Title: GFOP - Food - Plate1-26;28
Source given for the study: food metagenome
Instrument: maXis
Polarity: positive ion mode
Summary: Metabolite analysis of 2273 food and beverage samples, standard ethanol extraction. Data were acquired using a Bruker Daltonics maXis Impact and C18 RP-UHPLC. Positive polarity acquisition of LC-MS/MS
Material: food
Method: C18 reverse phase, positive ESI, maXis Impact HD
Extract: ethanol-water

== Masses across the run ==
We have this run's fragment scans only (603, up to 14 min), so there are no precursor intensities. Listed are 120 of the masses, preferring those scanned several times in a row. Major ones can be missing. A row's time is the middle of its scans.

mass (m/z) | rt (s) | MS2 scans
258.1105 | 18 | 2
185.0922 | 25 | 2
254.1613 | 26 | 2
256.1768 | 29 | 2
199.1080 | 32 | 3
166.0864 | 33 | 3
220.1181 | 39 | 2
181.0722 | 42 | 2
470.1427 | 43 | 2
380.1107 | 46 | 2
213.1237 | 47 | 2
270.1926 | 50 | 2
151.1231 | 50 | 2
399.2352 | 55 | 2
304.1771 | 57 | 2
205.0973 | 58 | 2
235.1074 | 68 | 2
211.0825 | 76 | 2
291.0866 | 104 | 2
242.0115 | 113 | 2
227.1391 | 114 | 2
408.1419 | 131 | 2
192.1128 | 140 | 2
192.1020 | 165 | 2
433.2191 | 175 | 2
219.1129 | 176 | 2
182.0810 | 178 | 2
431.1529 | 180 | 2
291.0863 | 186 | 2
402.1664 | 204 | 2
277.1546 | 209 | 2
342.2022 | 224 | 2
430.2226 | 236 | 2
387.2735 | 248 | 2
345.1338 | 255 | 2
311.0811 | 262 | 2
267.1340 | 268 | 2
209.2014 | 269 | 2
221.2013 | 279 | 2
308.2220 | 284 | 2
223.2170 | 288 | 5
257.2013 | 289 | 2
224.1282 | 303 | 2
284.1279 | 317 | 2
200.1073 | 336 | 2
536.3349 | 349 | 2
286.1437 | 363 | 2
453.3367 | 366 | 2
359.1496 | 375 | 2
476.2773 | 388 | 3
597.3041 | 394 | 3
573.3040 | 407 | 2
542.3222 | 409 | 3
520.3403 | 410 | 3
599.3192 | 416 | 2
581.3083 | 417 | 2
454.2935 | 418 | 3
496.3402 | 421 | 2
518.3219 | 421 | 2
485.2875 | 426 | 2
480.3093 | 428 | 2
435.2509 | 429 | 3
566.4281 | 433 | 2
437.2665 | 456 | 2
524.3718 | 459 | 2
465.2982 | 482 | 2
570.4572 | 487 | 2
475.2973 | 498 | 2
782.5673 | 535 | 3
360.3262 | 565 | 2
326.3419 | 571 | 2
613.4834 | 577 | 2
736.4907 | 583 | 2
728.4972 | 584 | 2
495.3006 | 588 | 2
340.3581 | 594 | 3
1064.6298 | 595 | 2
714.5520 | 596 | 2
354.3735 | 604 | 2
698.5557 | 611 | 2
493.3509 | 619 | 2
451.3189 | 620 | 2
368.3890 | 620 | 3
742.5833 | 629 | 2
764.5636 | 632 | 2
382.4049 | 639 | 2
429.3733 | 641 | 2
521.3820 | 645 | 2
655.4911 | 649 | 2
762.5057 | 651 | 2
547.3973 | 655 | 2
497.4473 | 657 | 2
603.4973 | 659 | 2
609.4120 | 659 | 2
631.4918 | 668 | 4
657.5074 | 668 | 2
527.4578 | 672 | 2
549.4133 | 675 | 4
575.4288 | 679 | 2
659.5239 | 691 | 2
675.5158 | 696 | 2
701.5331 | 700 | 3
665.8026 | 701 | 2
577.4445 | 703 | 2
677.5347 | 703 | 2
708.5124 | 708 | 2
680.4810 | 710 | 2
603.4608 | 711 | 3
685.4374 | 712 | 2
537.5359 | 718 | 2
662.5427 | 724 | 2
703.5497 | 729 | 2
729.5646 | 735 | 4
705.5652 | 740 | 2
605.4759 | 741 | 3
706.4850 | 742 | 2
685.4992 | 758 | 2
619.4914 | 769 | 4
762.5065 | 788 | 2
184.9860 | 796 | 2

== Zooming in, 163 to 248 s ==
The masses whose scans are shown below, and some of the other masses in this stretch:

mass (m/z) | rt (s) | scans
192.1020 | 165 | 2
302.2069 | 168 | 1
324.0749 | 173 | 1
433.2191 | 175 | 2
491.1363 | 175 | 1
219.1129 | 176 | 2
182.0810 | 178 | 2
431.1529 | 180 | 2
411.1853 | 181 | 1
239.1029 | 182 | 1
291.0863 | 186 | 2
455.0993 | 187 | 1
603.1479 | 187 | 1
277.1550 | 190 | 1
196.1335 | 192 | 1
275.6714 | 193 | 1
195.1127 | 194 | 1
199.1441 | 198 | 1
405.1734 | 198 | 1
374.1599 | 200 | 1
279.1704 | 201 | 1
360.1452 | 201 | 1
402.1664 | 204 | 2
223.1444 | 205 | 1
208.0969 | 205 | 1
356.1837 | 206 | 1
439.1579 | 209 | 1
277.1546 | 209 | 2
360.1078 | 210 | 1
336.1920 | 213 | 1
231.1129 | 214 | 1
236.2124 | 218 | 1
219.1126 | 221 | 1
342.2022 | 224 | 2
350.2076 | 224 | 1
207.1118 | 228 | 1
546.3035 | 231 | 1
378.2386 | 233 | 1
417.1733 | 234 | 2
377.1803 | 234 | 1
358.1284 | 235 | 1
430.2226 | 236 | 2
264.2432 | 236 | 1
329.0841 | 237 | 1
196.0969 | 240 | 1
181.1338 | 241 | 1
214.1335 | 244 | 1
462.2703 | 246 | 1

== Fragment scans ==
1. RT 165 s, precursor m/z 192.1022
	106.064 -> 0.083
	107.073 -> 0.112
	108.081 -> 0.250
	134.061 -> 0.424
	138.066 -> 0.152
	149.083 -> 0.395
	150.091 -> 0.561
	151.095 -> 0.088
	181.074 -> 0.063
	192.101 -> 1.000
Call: Composition C11H14NO2+; not identified further. This scan alone may not settle the call. Estimated probability 0.98.
Peak assignments: 192.101: C11H14NO2+ (precursor); 150.091: C9H12NO+ (loss of C2H2O); 149.083: C9H11NO+•; 134.061: C8H8NO+ (loss of C3H6O); 108.081: C7H10N+ (loss of C4H4O2); 107.073: C7H9N+•; 106.064: C7H8N+ (loss of C4H6O2)

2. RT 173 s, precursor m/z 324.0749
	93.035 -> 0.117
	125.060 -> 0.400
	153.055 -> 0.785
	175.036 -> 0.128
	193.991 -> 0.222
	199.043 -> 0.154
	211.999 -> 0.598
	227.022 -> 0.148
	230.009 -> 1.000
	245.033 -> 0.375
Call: By mass alone: 153.055 C8H9O3+, 125.060 C7H9O2+. Tentative formulas, best first: C11H18NO8S+ 0.24. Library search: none.

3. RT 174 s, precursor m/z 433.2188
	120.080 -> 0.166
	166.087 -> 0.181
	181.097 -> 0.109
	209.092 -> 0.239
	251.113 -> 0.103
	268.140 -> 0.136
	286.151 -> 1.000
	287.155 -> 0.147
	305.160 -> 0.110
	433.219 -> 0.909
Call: Ion C20H29N6O5+, likely [M+H]+ of C20H28N6O5; structure open. Estimated probability 0.97. Class: Polypeptides.
Ranked candidates: N=C(N)NCCCC(NC(=O)C1CCC(=O)N1)C(=O)NC(Cc1ccccc1)C(=O)O as [M+H]+ (in silico): 14%; Glu-Arg-Phe, NC(N)=NCCCC(NC(=O)C(N)CCC(=O)O)C(=O)NC(Cc1ccccc1)C(=O)O as [M+H-H2O]+: 4%; something else: 82%
Peak assignments: 433.219: C20H29N6O5+ (precursor); 286.151: C11H20N5O4+; 268.140: C11H18N5O3+; 251.113: C11H15N4O3+; 209.092: C10H13N2O3+; 181.097: C9H13N2O2+; 166.087: C9H12NO2+; 120.080: C8H10N+

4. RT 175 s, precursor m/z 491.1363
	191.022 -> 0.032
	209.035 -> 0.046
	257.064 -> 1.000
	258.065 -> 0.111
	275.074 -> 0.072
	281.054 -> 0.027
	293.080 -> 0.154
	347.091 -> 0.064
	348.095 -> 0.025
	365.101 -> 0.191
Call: Best ion formula, uncertain: C18H28NaO14+. Another ion of the same compound would help confirm this. Estimated probability 0.66.
Peak assignments: 275.074: C9H16NaO8+; 257.064: C9H14NaO7+

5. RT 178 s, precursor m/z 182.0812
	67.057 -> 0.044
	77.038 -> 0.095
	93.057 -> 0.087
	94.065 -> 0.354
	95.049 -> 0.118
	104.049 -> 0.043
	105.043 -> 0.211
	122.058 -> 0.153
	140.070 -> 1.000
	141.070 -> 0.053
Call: Ion C9H12NO3+, likely [M+H]+ of C9H11NO3; structure open. Estimated probability 0.98. Class: Pyridines and derivatives.
Peak assignments: 140.070: C7H10NO2+ (loss of C2H2O); 104.049: C7H6N+ (loss of C2H6O3); 95.049: C6H7O+ (loss of C3H5NO2); 94.065: C6H8N+ (loss of C3H4O3); 77.038: C6H5+

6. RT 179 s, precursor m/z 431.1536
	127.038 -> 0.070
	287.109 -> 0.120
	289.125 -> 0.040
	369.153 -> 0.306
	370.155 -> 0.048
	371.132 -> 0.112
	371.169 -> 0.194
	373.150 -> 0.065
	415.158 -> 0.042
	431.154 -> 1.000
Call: Ion C17H28NaO11+, likely [M+Na]+ of C17H28O11; structure open. Estimated probability 0.97. Class: Saccharolipids.
Peak assignments: 431.154: C17H28NaO11+ (precursor); 373.150: C17H25O9+; 371.132: C15H24NaO9+ (loss of C2H4O2); 369.153: C16H26NaO8+ (loss of CH2O3); 289.125: C11H22NaO7+; 127.038: C4H8NaO3+

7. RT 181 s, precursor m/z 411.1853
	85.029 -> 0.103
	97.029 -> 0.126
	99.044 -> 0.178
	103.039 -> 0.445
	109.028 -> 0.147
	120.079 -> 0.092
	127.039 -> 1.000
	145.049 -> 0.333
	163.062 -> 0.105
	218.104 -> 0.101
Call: Ion C17H31O11+, likely [M+H]+ of C17H30O11; structure open. Estimated probability 0.97. Class: Saccharolipids.
Ranked candidates for C17H30O11 [M+H]+: CC(O)CC(C)OC1OC(COC(=O)CC(C)(O)CC(=O)O)C(O)C(O)C1O (in silico): 13%; something else: 87%
Peak assignments: 145.049: C6H9O4+; 127.039: C6H7O3+; 109.028: C6H5O2+; 103.039: C4H7O3+; 99.044: C5H7O2+; 97.029: C5H5O2+; 85.029: C4H5O2+

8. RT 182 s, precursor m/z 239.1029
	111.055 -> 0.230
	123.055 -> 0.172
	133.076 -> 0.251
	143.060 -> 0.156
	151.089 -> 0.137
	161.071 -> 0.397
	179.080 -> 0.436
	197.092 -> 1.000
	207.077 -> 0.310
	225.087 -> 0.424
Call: Ion C11H15N2O4+, likely [M+H]+ of C11H14N2O4; structure open. Estimated probability 0.99.
Ranked candidates for C11H14N2O4 [M+H]+: 4-[(2-methoxycarbonyl-4-pyridinyl)amino]butanoic acid, COC(=O)c1cc(NCCCC(=O)O)ccn1: 27%; something else: 73%
Peak assignments: 225.087: C10H13N2O4+ (loss of CH2); 207.077: C10H11N2O3+ (loss of CH4O); 197.092: C9H13N2O3+ (loss of C2H2O); 161.071: C9H9N2O+ (loss of C2H6O3); 143.060: C9H7N2+; 133.076: C8H9N2+; 123.055: C6H7N2O+; 111.055: C5H7N2O+

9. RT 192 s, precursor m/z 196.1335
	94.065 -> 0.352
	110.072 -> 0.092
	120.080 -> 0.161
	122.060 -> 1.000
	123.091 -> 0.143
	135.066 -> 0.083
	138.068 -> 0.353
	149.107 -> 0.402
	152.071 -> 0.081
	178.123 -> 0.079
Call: Composition C11H18NO2+; not identified further. Estimated probability 0.97.
Peak assignments: 178.123: C11H16NO+ (loss of H2O); 152.071: C8H10NO2+ (loss of C3H8); 138.068: C8H10O2+•; 122.060: C7H8NO+ (loss of C4H10O); 120.080: C8H10N+ (loss of C3H8O2); 94.065: C6H8N+

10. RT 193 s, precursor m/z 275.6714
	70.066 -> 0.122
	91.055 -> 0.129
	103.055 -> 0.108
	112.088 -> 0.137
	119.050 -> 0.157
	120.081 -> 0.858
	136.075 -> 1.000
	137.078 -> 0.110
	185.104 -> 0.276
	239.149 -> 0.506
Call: No formula scored well. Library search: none.

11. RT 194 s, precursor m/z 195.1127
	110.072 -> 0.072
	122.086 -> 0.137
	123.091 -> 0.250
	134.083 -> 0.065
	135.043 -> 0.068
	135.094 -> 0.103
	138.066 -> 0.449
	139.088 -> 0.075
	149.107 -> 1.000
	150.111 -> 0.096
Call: Ion C10H15N2O2+, likely [M+H]+ of C10H14N2O2; structure open. This scan alone may not settle the call. Estimated probability 0.84.
Peak assignments: 149.107: C9H13N2+ (loss of CH2O2); 139.088: C7H11N2O+ (loss of C3H4O); 123.091: C7H11N2+ (loss of C3H4O2)

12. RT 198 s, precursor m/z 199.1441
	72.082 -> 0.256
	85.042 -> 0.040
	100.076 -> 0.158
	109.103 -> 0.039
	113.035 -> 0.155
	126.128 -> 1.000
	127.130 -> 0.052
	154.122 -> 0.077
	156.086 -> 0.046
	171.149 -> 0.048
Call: Ion C10H19N2O2+, likely [M+H]+ of C10H18N2O2; structure open. Estimated probability 0.98. Class: Carboxylic acids and derivatives.
Ranked candidates for C10H18N2O2 [M+H]+: 3,6-Diisopropylpiperazine-2,5-dione, CC(C)C1NC(=O)C(C(C)C)NC1=O: 31%; 3-propan-2-yl-6-propylpiperazine-2,5-dione, CCCC1NC(=O)C(C(C)C)NC1=O: 5%; something else: 64%
Peak assignments: 171.149: C9H19N2O+ (loss of CO); 154.122: C9H16NO+ (loss of CH3NO); 126.128: C8H16N+ (loss of C2H3NO2); 113.035: C4H5N2O2+ (loss of C6H14); 100.076: C5H10NO+ (loss of C5H9NO); 72.082: C4H10N+

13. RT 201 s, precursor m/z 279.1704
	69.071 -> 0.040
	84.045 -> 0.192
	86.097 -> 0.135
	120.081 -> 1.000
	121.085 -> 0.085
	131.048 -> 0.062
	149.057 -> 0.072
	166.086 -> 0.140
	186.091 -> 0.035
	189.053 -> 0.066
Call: Tentatively H-Phe-Leu-OH, CC(C)CC(NC(=O)C(N)Cc1ccccc1)C(=O)O or a related isomer (C15H22N2O3, [M+H]+). Estimated probability 0.52. Class: Carboxylic acids and derivatives.
Peak assignments: 166.086: C9H12NO2+; 120.081: C8H10N+; 86.097: C5H12N+; 84.045: C4H6NO+

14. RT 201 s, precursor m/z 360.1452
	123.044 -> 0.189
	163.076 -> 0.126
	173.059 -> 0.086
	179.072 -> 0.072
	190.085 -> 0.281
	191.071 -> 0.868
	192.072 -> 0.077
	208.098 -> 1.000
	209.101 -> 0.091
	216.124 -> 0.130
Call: Ion C19H22NO6+, likely [M+H]+ of C19H21NO6; structure open. Estimated probability 0.96. Class: Flavonoids.
Ranked candidates for C19H21NO6 [M+H]+: Oc1ccc(C2Oc3cc(O)c(C4CCCN4)c(O)c3CC2O)cc1O (in silico): 12%; Oc1ccc(C2Oc3c(c(O)cc(O)c3C3CCCN3)CC2O)cc1O (in silico): 3%; something else: 85%
Peak assignments: 208.098: C11H14NO3+; 191.071: C11H11O3+; 163.076: C10H11O2+; 123.044: C7H7O2+

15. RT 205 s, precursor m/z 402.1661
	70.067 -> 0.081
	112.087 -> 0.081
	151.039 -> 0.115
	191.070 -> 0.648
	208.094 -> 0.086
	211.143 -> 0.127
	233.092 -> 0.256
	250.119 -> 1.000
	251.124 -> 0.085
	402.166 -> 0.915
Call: Ion C20H24N3O6+, likely [M+H]+ of C20H23N3O6; structure open. Estimated probability 0.78.
Peak assignments: 402.166: C20H24N3O6+ (precursor); 250.119: C12H16N3O3+; 233.092: C12H13N2O3+; 191.070: C11H11O3+; 151.039: C8H7O3+; 112.087: C5H10N3+

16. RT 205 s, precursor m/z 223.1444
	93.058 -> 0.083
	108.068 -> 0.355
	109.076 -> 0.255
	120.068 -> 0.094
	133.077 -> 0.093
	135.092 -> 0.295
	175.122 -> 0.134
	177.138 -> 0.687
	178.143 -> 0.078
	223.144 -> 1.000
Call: Composition C12H19N2O2+; not identified further. Estimated probability 1.00. Class: Carboxylic acids and derivatives.
Peak assignments: 223.144: C12H19N2O2+ (precursor); 177.138: C11H17N2+ (loss of CH2O2); 175.122: C11H15N2+ (loss of CH4O2); 135.092: C8H11N2+ (loss of C4H8O2); 133.077: C8H9N2+ (loss of C4H10O2); 120.068: C7H8N2+•; 109.076: C6H9N2+; 108.068: C6H8N2+•; 93.058: C6H7N+•

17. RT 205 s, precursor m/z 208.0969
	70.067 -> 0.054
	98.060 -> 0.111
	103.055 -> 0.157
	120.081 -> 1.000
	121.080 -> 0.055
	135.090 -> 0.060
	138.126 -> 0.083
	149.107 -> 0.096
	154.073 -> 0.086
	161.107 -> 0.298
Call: [M+H]+ of C11H13NO3, probably N-acetylphenylalanine, CC(=O)NC(Cc1ccccc1)C(=O)O. Estimated probability 0.73. Class: Carboxylic acids and derivatives.
Ranked candidates for C11H13NO3 [M+H]+: N-acetylphenylalanine, CC(=O)NC(Cc1ccccc1)C(=O)O: 73%; something else: 27%
Peak assignments: 120.081: C8H10N+ phenylalanine immonium; 103.055: C8H7+; 98.060: C5H8NO+

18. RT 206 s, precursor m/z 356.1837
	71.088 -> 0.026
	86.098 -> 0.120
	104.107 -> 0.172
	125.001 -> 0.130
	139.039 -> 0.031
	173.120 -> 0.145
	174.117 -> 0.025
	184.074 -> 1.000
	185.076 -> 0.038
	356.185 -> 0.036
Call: Likely the lipid LPC 6:0 (C14H30NO7P, [M+H]+). Estimated probability 0.74.
Peak assignments: 356.185: C14H31NO7P+ (precursor); 184.074: C5H15NO4P+; 173.120: C12H15N+•; 125.001: C2H6O4P+; 104.107: C5H14NO+

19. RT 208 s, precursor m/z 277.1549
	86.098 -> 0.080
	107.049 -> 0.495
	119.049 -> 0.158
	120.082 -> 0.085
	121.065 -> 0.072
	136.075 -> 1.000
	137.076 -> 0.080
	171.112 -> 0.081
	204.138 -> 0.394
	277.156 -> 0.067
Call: [M+H]+ of C15H20N2O3. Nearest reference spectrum Cyclo(Tyr-Leu), CC(C)CC1NC(=O)C(Cc2ccc(O)cc2)NC1=O; the fit is partial, so an isomer is as likely. Class: Carboxylic acids and derivatives.
Peak assignments: 277.156: C15H21N2O3+ (precursor); 204.138: C13H18NO+ (loss of C2H3NO2); 136.075: C8H10NO+; 121.065: C8H9O+; 119.049: C8H7O+; 107.049: C7H7O+

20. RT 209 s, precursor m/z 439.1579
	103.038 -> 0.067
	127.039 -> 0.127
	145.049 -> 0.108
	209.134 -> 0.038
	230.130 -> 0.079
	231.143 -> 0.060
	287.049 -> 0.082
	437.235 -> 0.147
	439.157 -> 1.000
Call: Best ion formula, uncertain: C19H28NaO10+. Another ion of the same compound would help confirm this.

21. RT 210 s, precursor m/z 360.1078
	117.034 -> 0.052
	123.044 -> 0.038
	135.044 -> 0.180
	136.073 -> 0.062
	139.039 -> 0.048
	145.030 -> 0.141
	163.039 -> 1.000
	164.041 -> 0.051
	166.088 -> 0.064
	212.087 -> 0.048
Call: Composition C18H18NO7+; not identified further. Estimated probability 1.00. Class: Carboxylic acids and derivatives.
Peak assignments: 163.039: C9H7O3+; 145.030: C9H5O2+; 139.039: C7H7O3+; 135.044: C8H7O2+; 117.034: C8H5O+

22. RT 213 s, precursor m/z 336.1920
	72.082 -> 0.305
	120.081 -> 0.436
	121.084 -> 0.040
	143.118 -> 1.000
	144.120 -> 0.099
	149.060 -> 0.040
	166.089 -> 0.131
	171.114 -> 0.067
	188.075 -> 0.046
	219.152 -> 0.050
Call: Tentatively Ala-Val-Phe, CC(N)C(=O)NC(C(=O)NC(Cc1ccccc1)C(=O)O)C(C)C or a related isomer (C17H25N3O4, [M+H]+). Estimated probability 0.53. Class: Polypeptides.
Ranked candidates for C17H25N3O4 [M+H]+: Ala-Val-Phe, CC(N)C(=O)NC(C(=O)NC(Cc1ccccc1)C(=O)O)C(C)C: 25%; Val-Ala-Phe, CC(NC(=O)C(N)C(C)C)C(=O)NC(Cc1ccccc1)C(=O)O: 7%; something else: 68%
Peak assignments: 171.114: C8H15N2O2+; 143.118: C7H15N2O+; 120.081: C8H10N+

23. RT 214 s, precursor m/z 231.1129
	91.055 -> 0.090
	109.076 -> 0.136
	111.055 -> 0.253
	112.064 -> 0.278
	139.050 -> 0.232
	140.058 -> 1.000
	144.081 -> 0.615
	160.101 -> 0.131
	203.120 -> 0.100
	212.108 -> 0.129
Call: Ion C13H15N2O2+, likely [M+H]+ of C13H14N2O2; structure open. Estimated probability 0.78.
Peak assignments: 144.081: C10H10N+ (loss of C3H5NO2); 140.058: C6H8N2O2+•; 139.050: C6H7N2O2+ (loss of C7H8); 111.055: C5H7N2O+; 109.076: C6H9N2+; 91.055: C7H7+

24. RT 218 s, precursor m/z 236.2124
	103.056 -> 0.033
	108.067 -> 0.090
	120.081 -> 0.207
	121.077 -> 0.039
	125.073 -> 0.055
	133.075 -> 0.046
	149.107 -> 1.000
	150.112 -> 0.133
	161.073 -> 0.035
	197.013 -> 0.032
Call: Best ion formula, uncertain: C14H26N3+. Estimated probability 0.56.
Peak assignments: 149.107: C9H13N2+ (loss of C5H13N); 120.081: C8H10N+

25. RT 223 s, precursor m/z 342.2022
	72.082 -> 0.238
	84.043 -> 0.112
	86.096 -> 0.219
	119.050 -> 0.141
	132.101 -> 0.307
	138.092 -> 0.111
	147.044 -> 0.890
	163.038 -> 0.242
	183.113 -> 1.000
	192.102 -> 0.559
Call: Ion C16H28N3O5+, likely [M+H]+ of C16H27N3O5; structure open. This scan alone may not settle the call. Estimated probability 0.75.
Ranked candidates for C16H27N3O5 [M+H]+: CC(C)CC(NC(=O)C(NC(=O)C1CCC(=O)N1)C(C)C)C(=O)O (in silico): 7%; CCC(C)C(NC(=O)C(NC(=O)C1CCC(=O)N1)C(C)C)C(=O)O (in silico): 3%; something else: 90%
Peak assignments: 192.102: C11H14NO2+; 183.113: C9H15N2O2+; 147.044: C9H7O2+; 138.092: C8H12NO+; 132.101: C6H14NO2+; 119.050: C8H7O+; 86.096: C5H12N+; 72.082: C4H10N+

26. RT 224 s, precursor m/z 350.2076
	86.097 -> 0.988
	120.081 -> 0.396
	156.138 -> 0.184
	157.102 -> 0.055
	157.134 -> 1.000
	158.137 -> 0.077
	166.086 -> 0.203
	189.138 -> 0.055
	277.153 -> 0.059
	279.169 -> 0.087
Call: Tentatively Ile-Ala-Phe, CCC(C)C(N)C(=O)NC(C)C(=O)NC(Cc1ccccc1)C(=O)O or a related isomer (C18H27N3O4, [M+H]+). Estimated probability 0.70. Class: Polypeptides.
Peak assignments: 189.138: C12H17N2+; 166.086: C9H12NO2+; 157.134: C8H17N2O+; 157.102: C12H13+; 156.138: C9H18NO+; 120.081: C8H10N+; 86.097: C5H12N+

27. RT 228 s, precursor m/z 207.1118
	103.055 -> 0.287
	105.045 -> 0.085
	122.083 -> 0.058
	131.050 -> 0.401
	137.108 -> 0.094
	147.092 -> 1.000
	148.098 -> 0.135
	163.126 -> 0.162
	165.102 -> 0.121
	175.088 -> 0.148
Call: Neutral losses: C2H2O to 165.102. By mass alone: 147.092 C9H11N2+, 137.108 C8H13N2+, 105.045 C6H5N2+, 103.055 C8H7+. No formula scored well. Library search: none.

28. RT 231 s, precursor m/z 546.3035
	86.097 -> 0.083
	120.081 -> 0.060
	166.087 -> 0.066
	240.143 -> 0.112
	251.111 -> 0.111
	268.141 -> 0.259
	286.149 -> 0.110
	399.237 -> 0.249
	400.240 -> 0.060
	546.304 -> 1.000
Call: Ion C26H40N7O6+, likely [M+H]+ of C26H39N7O6; structure open. Estimated probability 0.94. Class: Polypeptides.
Ranked candidates for C26H39N7O6 [M+H]+: CC(C)CC(NC(=O)C(CCCNC(=N)N)NC(=O)C1CCC(=O)N1)C(=O)NC(Cc1ccccc1)C(=O)O (in silico): 9%; CCC(C)C(NC(=O)C(CCCNC(=N)N)NC(=O)C1CCC(=O)N1)C(=O)NC(Cc1ccccc1)C(=O)O (in silico): 8%; something else: 83%
Peak assignments: 546.304: C26H40N7O6+ (precursor); 268.141: C11H18N5O3+; 166.087: C9H12NO2+; 120.081: C8H10N+; 86.097: C5H12N+

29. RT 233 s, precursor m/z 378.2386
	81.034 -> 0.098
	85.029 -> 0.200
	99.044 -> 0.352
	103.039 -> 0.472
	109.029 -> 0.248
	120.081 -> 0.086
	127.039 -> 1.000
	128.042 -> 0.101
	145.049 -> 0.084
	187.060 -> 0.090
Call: Best ion formula, uncertain: C20H32N3O4+. Estimated probability 0.61.
Peak assignments: 145.049: C6H9O4+; 127.039: C6H7O3+; 120.081: C8H10N+; 109.029: C6H5O2+; 103.039: C4H7O3+; 99.044: C5H7O2+; 85.029: C4H5O2+; 81.034: C5H5O+

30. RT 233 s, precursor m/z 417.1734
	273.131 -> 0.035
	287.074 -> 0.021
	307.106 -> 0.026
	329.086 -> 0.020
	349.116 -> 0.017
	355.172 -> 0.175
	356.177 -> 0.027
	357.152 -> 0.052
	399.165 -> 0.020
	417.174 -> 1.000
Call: Tentatively CCCC(C)OC1OC(COC(=O)CC(C)(O)CC(=O)O)C(O)C(O)C1O or a related isomer (C17H30O10, [M+Na]+). Estimated probability 0.60. Class: Saccharolipids.
Peak assignments: 417.174: C17H30NaO10+ (precursor); 357.152: C15H26NaO8+ (loss of C2H4O2); 355.172: C16H28NaO7+ (loss of CH2O3); 329.086: C12H18NaO9+ (loss of C5H12O); 287.074: C10H16NaO8+; 273.131: C11H22NaO6+

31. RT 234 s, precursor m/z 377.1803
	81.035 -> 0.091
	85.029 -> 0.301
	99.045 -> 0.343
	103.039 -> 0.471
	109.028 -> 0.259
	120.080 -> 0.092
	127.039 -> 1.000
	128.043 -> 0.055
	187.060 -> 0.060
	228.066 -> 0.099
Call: Composition C17H29O9+; not identified further. Estimated probability 0.93.
Ranked candidates for C17H30O10 [M+H-H2O]+: CCCC(C)OC1OC(COC(=O)CC(C)(O)CC(=O)O)C(O)C(O)C1O: 11%; something else: 89%
Peak assignments: 187.060: C8H11O5+; 127.039: C6H7O3+; 109.028: C6H5O2+; 103.039: C4H7O3+; 99.045: C5H7O2+; 85.029: C4H5O2+; 81.035: C5H5O+

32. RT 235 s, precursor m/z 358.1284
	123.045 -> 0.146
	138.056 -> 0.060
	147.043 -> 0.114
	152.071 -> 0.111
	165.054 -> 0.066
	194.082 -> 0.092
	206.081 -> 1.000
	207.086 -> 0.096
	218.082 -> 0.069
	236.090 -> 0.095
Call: Ion C19H20NO6+, likely [M+H]+ of C19H19NO6; structure open. Estimated probability 0.91.
Peak assignments: 218.082: C12H12NO3+; 206.081: C11H12NO3+; 194.082: C10H12NO3+; 152.071: C8H10NO2+; 138.056: C7H8NO2+; 123.045: C7H7O2+

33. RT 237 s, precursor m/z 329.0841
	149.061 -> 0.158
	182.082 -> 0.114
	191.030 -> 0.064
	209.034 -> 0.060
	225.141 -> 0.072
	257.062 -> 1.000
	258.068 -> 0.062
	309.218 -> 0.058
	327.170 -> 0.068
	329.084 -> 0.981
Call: Composition C12H18NaO9+; not identified further. Another ion of the same compound would help confirm this.

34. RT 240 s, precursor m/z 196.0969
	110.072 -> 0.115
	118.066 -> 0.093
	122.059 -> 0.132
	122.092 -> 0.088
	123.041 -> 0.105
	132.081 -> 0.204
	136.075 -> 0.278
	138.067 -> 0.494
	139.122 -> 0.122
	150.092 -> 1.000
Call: Best ion formula, uncertain: C10H14NO3+. Another ion of the same compound would help confirm this. Estimated probability 0.87.
Peak assignments: 150.092: C9H12NO+ (loss of CH2O2)

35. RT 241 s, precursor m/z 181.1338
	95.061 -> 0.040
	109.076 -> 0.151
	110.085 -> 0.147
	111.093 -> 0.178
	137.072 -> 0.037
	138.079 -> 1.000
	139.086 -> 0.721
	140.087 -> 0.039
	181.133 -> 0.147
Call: Best ion formula, uncertain: C10H17N2O+. The call may need more than this one scan. Estimated probability 0.82.
Ranked candidates for C10H16N2O [M+H]+: 5,6-dimethyl-3-(2-methylpropyl)-1H-pyrazin-2-one, Cc1nc(CC(C)C)c(=O)[nH]c1C: 7%; 1,6-dimethyl-3-(2-methylpropyl)pyrazin-2-one, Cc1cnc(CC(C)C)c(=O)n1C: 3%; something else: 90%
Peak assignments: 181.133: C10H17N2O+ (precursor); 138.079: C7H10N2O+•; 111.093: C6H11N2+ (loss of C4H6O); 109.076: C6H9N2+ (loss of C4H8O)

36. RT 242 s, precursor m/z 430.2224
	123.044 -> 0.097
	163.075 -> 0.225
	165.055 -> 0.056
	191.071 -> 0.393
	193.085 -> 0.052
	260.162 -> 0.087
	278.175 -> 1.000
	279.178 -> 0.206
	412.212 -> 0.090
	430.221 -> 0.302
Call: Ion C24H32NO6+, likely [M+H]+ of C24H31NO6; structure open. Estimated probability 0.82.
Peak assignments: 430.221: C24H32NO6+ (precursor); 412.212: C24H30NO5+ (loss of H2O); 278.175: C16H24NO3+; 191.071: C11H11O3+; 165.055: C9H9O3+; 163.075: C10H11O2+; 123.044: C7H7O2+

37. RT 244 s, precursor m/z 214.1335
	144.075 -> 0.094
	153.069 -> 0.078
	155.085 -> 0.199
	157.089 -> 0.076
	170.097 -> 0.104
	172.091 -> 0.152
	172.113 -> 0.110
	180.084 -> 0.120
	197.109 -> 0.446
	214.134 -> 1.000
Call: Composition C13H16N3+; not identified further. This scan alone may not settle the call.

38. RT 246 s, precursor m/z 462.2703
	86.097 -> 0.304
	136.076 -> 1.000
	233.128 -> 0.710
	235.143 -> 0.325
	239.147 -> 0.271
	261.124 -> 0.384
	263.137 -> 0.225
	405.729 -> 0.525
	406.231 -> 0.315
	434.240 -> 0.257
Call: Neutral losses: C2H4 to 434.240. No formula scored well. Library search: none.

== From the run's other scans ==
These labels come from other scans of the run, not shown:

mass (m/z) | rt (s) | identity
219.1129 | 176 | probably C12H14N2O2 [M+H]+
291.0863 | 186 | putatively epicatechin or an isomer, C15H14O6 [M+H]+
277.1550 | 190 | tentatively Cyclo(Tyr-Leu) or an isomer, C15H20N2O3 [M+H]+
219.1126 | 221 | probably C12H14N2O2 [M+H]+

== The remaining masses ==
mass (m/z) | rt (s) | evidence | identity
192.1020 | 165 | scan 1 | probably C11H14NO2+
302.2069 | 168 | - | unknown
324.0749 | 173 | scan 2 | unknown
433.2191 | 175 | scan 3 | probably C20H28N6O5 [M+H]+
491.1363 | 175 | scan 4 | tentatively C18H28NaO14+
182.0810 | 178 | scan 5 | probably C9H11NO3 [M+H]+
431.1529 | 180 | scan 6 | probably C17H28O11 [M+Na]+
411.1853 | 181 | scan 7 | probably C17H30O11 [M+H]+
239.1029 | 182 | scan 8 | probably C11H14N2O4 [M+H]+
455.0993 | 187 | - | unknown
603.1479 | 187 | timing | probably [2M+Na]+ of the molecule that gives 291.0863 (putatively epicatechin or an isomer)
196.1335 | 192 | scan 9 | C11H18NO2+
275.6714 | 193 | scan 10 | unknown
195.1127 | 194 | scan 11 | probably C10H14N2O2 [M+H]+
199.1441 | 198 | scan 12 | probably C10H18N2O2 [M+H]+
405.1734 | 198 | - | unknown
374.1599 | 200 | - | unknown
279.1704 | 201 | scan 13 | tentatively H-Phe-Leu-OH or an isomer, C15H22N2O3 [M+H]+
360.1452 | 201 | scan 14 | probably C19H21NO6 [M+H]+
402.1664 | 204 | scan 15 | probably C20H23N3O6 [M+H]+
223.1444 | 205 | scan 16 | C12H19N2O2+
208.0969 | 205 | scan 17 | likely N-acetylphenylalanine, C11H13NO3 [M+H]+
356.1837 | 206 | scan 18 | likely LPC 6:0, C14H30NO7P [M+H]+
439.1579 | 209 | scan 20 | tentatively C19H28NaO10+
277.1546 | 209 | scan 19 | tentatively Cyclo(Tyr-Leu) or an isomer, C15H20N2O3 [M+H]+
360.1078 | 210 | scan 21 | C18H18NO7+
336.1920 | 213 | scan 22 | tentatively Ala-Val-Phe or an isomer, C17H25N3O4 [M+H]+
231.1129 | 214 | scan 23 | probably C13H14N2O2 [M+H]+
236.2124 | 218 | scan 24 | tentatively C14H26N3+
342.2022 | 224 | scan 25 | probably C16H27N3O5 [M+H]+
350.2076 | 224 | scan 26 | tentatively Ile-Ala-Phe or an isomer, C18H27N3O4 [M+H]+
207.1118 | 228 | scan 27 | unknown
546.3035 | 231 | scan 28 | probably C26H39N7O6 [M+H]+
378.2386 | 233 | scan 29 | tentatively C20H32N3O4+
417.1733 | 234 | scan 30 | tentatively CCCC(C)OC1OC(COC(=O)CC(C)(O)CC(=O)O)C(O)C(O)C1O or an isomer, C17H30O10 [M+Na]+
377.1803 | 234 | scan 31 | C17H29O9+
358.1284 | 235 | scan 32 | probably C19H19NO6 [M+H]+
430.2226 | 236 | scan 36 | probably C24H31NO6 [M+H]+
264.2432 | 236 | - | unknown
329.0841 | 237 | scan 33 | probably C12H18NaO9+
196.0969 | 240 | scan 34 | tentatively C10H14NO3+
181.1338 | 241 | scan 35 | tentatively C10H17N2O+
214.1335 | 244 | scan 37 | probably C13H16N3+
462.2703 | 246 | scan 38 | unknown

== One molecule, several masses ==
- At 186 s, 2 masses probably come from one molecule, putatively epicatechin or an isomer (C15H14O6): 291.0863 [M+H]+ and 603.1479 [2M+Na]+.